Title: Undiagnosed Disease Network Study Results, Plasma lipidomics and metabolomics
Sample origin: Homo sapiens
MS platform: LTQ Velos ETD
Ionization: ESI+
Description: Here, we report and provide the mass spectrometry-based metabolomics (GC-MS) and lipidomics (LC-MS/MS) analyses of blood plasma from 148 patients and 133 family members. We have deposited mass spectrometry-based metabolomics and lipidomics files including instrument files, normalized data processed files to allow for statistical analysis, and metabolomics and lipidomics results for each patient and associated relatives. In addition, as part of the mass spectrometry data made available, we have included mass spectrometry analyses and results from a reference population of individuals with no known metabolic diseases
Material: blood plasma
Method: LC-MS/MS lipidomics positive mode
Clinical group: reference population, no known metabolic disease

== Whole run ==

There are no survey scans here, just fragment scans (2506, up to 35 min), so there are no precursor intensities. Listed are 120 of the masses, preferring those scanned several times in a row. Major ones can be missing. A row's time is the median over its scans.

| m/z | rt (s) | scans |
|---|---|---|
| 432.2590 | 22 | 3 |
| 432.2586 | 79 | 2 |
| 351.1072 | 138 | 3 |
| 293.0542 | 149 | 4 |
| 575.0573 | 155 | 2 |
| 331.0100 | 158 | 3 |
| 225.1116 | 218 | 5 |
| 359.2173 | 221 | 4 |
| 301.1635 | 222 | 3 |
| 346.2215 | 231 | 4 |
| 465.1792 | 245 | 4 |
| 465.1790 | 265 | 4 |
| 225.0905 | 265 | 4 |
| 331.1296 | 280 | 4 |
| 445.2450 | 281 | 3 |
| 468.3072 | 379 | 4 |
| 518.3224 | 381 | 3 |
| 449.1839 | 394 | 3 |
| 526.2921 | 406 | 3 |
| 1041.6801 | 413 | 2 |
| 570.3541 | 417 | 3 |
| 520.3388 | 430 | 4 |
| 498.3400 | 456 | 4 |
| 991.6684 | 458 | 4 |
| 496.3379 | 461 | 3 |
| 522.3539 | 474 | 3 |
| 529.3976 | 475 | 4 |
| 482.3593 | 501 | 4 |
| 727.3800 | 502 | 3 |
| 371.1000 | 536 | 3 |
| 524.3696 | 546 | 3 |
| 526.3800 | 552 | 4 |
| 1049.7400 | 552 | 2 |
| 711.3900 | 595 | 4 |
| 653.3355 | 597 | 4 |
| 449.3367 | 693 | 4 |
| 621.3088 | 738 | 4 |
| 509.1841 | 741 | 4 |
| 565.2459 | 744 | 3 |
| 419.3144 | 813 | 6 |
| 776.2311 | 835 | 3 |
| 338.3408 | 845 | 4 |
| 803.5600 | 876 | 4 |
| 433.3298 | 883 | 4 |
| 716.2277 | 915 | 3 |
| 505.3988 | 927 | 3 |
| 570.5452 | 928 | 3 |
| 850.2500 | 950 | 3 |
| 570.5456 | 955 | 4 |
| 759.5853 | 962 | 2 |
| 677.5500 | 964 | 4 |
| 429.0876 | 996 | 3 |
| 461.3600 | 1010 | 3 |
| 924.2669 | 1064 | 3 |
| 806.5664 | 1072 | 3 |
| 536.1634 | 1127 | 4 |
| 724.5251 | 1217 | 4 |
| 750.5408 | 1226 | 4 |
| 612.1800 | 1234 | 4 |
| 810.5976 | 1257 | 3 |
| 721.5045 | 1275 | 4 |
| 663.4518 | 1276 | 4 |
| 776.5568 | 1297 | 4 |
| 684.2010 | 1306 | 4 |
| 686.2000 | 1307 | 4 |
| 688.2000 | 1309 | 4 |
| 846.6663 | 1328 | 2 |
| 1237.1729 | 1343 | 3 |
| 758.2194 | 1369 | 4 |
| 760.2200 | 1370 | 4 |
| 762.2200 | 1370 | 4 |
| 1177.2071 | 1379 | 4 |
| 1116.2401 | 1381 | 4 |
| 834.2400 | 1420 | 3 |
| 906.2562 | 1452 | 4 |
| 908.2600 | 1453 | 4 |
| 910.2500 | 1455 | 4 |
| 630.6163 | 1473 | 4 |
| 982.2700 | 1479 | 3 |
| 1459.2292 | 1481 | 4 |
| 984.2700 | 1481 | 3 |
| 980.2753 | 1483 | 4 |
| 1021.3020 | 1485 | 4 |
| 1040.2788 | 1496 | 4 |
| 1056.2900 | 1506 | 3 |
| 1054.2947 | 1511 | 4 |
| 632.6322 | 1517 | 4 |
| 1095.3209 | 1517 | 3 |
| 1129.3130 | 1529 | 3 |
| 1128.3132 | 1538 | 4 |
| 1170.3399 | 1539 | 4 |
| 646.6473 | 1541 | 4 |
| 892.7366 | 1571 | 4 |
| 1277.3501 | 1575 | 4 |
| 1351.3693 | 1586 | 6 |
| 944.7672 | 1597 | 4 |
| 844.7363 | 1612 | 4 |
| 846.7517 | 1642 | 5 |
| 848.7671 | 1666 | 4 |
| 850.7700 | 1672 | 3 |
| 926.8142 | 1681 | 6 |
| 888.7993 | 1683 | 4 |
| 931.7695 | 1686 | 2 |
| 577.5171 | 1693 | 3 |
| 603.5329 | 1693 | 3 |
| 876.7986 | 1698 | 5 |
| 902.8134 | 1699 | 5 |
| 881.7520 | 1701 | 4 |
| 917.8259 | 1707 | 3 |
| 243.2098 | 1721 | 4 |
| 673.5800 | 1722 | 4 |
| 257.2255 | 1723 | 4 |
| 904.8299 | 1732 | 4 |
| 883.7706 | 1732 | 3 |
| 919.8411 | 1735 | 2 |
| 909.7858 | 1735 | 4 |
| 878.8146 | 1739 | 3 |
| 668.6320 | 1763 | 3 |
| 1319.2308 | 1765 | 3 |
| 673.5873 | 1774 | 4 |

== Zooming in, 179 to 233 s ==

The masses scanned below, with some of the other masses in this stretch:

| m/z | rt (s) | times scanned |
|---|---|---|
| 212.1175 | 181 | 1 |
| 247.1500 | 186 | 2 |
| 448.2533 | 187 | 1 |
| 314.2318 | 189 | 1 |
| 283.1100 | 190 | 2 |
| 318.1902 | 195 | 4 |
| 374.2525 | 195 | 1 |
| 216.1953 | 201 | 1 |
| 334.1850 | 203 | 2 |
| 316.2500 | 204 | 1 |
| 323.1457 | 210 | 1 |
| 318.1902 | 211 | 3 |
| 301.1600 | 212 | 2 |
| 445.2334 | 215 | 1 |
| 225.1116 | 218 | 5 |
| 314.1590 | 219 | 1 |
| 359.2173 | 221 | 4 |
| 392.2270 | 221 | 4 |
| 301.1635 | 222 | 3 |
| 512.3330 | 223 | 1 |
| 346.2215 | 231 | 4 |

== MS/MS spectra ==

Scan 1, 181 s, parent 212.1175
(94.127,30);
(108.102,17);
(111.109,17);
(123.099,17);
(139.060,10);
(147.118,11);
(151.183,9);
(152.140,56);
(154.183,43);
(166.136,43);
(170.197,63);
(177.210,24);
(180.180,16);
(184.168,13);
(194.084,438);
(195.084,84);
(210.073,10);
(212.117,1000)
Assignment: Best ion formula, uncertain: C13H14N3+. (p = 0.56).
Assigned peaks:
  194.084 C13H10N2+•
  212.117 precursor
Chance of each structure for C13H13N3 [M+H]+:
  Trp-P-1, Cc1c(N)nc(C)c2c1[nH]c1ccccc12 (0.10)
  Varenicline, c1cnc2cc3c(cc2n1)C1CNCC3C1 (0.05)
  not listed (0.85)

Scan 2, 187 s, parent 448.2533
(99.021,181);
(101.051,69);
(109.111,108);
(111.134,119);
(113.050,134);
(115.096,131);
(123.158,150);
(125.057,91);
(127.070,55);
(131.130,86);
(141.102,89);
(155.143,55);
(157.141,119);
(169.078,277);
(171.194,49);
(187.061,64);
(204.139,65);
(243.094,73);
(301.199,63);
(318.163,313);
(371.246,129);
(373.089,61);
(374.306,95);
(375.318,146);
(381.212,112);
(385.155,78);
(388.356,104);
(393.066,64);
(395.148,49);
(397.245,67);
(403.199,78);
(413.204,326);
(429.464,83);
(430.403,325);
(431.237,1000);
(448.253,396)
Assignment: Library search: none. No formula scored well. Small ions: 155.143 C10H19O+, 141.102 C7H13N2O+.

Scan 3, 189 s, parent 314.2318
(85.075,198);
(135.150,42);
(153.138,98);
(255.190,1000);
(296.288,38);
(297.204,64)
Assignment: Best ion formula, uncertain: C17H32NO4+. A better scan would help confirm this.

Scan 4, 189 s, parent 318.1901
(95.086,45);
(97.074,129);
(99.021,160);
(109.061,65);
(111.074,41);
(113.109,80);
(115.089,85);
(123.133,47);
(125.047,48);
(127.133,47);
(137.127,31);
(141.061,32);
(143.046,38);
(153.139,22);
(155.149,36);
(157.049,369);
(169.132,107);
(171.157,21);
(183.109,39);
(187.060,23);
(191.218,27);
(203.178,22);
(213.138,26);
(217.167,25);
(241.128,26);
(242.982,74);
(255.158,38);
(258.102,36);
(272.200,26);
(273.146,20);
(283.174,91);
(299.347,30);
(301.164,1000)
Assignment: Best ion formula, uncertain: C15H28NO6+. (p = 0.77).
Assigned peaks:
  95.086 C7H11+
  157.049 C7H9O4+ (loss of C8H19NO2)
  301.164 C15H25O6+ (loss of NH3)

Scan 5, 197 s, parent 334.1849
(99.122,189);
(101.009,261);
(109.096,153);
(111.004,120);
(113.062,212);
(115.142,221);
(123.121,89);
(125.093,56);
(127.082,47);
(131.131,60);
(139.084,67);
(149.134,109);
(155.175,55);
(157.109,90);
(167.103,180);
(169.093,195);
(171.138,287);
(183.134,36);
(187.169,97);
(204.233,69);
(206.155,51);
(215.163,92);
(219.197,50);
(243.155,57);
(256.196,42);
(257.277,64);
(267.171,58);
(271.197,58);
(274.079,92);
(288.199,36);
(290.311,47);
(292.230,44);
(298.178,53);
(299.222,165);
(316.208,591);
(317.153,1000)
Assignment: Ion formula C15H28NO7+; adduct and structure open. A better scan would help confirm this.

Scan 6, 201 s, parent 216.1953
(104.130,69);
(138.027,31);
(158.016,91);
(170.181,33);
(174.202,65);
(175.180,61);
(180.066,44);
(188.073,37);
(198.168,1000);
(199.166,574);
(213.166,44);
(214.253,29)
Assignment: Best ion formula, uncertain: C12H26NO2+.

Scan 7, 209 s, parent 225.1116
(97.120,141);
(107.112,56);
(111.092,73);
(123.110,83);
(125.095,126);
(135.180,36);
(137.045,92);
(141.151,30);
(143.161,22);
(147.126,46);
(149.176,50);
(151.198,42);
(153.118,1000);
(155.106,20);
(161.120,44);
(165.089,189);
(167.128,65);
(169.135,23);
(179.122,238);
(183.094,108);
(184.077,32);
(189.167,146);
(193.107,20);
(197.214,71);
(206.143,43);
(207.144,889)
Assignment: Ion formula C12H17O4+; adduct and structure open. A better scan would help confirm this. Some main peaks are unassigned, so the spectrum may be mixed.

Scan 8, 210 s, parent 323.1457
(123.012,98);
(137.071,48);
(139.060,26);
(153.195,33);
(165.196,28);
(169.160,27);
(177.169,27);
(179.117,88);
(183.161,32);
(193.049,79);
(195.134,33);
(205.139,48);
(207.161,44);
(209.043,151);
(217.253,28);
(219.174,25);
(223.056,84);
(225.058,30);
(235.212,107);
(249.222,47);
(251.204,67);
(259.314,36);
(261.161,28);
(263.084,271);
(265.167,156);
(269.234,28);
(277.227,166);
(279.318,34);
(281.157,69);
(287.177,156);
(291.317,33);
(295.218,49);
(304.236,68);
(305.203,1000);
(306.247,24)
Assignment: Ion formula C15H24NaO6+; adduct and structure open. This ion alone may not settle the call.

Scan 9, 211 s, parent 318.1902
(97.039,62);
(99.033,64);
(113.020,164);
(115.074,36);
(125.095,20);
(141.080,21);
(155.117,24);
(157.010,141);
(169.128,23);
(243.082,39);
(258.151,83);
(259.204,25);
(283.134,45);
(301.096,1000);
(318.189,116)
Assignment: Ion formula C15H28NO6+; adduct and structure open. A better scan would help confirm this. Some main peaks are unassigned, so the spectrum may be mixed.

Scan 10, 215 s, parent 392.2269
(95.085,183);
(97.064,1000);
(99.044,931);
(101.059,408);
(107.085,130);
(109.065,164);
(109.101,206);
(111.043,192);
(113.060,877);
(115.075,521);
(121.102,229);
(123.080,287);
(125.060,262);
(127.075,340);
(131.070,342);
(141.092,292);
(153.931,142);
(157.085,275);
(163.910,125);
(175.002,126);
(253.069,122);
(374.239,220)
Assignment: Best ion formula, uncertain: C18H34NO8+. (p = 0.64).
Assigned peaks:
  95.085 C7H11+
  97.064 C6H9O+
  99.044 C5H7O2+
  101.059 C5H9O2+
  107.085 C8H11+
  109.065 C7H9O+
  109.101 C8H13+
  111.043 C6H7O2+
  113.060 C6H9O2+
  115.075 C6H11O2+
  121.102 C9H13+
  123.080 C8H11O+
  125.060 C7H9O2+
  127.075 C7H11O2+
  131.070 C6H11O3+
  157.085 C8H13O3+

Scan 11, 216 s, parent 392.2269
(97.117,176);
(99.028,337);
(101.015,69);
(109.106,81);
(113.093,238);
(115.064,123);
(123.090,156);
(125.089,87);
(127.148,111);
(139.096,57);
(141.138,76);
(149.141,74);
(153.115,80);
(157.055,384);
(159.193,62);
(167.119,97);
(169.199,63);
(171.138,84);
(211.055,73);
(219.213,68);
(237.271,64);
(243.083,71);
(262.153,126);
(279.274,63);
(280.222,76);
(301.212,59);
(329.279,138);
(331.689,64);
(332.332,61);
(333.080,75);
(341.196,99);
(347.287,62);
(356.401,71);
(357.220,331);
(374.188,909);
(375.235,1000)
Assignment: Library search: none. No formula scored well. Small ions: 141.138 C8H17N2+, 127.148 C9H19+.

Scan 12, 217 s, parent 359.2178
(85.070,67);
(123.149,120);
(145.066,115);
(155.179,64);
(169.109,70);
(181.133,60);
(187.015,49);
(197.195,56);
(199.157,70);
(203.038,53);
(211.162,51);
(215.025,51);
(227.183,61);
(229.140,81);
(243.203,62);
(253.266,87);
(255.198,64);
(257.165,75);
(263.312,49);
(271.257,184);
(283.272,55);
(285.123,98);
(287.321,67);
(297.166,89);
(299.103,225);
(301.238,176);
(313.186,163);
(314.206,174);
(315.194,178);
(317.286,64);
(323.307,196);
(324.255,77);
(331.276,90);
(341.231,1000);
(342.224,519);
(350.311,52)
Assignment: Best ion formula, uncertain: C20H32NaO4+.

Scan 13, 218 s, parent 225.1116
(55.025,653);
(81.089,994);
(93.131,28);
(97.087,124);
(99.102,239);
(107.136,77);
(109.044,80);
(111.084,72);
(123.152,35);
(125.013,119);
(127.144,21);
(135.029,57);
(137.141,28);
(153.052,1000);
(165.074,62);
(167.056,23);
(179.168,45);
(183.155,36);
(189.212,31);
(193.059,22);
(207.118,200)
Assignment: Ion formula C12H17O4+; adduct and structure open. A better scan would help confirm this. Some main peaks are unassigned, so the spectrum may be mixed.

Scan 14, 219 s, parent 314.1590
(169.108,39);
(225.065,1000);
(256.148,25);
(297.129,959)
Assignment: Best ion formula, uncertain: C15H24NO6+. A better scan would help confirm this.

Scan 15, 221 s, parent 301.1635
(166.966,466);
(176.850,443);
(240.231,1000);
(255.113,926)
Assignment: Best ion formula, uncertain: C15H25O6+. This ion alone may not settle the call.

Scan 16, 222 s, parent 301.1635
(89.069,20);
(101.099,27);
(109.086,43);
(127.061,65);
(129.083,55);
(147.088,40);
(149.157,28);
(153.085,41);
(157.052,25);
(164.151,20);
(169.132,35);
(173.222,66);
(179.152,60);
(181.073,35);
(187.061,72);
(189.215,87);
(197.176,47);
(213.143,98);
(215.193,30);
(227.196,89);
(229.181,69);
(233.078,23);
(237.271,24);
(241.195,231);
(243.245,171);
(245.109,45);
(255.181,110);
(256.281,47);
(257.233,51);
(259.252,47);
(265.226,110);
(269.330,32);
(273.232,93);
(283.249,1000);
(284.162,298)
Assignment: Best ion formula, uncertain: C15H25O6+. This ion alone may not settle the call.

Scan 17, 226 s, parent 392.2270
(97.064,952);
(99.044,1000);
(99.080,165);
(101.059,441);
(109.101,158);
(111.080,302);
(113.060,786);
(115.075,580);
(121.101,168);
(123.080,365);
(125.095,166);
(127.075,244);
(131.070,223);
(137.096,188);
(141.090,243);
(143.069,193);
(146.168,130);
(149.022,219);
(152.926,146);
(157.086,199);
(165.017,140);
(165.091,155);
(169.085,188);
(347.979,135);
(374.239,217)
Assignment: Best ion formula, uncertain: C18H34NO8+. (p = 0.64).
Assigned peaks:
  97.064 C6H9O+
  99.044 C5H7O2+
  99.080 C6H11O+
  101.059 C5H9O2+
  109.101 C8H13+
  111.080 C7H11O+
  113.060 C6H9O2+
  115.075 C6H11O2+
  121.101 C9H13+
  123.080 C8H11O+
  125.095 C8H13O+
  127.075 C7H11O2+
  131.070 C6H11O3+
  137.096 C9H13O+
  141.090 C8H13O2+
  157.086 C8H13O3+
  165.017 C8H5O4+
  165.091 C10H13O2+
  169.085 C9H13O3+

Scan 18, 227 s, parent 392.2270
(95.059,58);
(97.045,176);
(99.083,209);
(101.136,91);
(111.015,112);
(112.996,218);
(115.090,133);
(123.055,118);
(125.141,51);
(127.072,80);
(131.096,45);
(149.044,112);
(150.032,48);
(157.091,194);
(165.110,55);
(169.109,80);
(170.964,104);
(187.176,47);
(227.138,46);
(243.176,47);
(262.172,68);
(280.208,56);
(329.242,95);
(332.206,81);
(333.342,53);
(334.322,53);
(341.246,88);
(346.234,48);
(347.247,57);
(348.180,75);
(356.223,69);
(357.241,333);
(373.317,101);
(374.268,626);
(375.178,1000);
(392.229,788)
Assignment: Best ion formula, uncertain: C18H34NO8+. A better scan would help confirm this. Some main peaks are unassigned, so the spectrum may be mixed.

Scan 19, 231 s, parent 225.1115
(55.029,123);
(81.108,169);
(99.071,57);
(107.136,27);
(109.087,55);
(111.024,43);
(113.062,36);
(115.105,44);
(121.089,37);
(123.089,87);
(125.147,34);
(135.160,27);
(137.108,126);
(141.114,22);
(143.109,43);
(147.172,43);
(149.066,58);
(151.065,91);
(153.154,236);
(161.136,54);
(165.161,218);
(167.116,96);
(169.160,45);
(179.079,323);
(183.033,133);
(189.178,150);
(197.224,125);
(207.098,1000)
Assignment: Ion formula C12H17O4+; adduct and structure open. A better scan would help confirm this. Some main peaks are unassigned, so the spectrum may be mixed.

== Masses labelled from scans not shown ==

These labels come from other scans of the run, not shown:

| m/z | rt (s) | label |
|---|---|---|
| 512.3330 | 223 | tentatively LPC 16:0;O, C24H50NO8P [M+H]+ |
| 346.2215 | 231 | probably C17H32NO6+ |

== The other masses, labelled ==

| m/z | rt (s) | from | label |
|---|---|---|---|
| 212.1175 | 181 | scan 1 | tentatively C13H14N3+ |
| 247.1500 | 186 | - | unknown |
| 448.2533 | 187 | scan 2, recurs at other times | unknown (perhaps background, or a peak's tail) |
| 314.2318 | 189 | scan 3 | tentatively C17H32NO4+ |
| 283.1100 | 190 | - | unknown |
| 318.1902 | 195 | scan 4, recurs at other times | tentatively C15H28NO6+ (perhaps background, or a peak's tail) |
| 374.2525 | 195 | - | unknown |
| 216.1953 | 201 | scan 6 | tentatively C12H26NO2+ |
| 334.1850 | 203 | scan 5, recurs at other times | probably C15H28NO7+ (perhaps background, or a peak's tail) |
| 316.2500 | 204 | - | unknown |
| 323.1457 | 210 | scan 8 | probably C15H24NaO6+ |
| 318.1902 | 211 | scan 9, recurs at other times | probably C15H28NO6+ (the spectrum may be mixed) (perhaps background, or a peak's tail) |
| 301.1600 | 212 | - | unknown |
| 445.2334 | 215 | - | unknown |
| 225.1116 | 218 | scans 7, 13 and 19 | probably C12H17O4+ (the spectrum may be mixed) |
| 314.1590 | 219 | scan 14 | tentatively C15H24NO6+ |
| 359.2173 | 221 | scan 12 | tentatively C20H32NaO4+ |
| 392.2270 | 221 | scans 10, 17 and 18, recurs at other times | tentatively C18H34NO8+ (perhaps background, or a peak's tail) |
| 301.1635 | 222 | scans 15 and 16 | tentatively C15H25O6+ |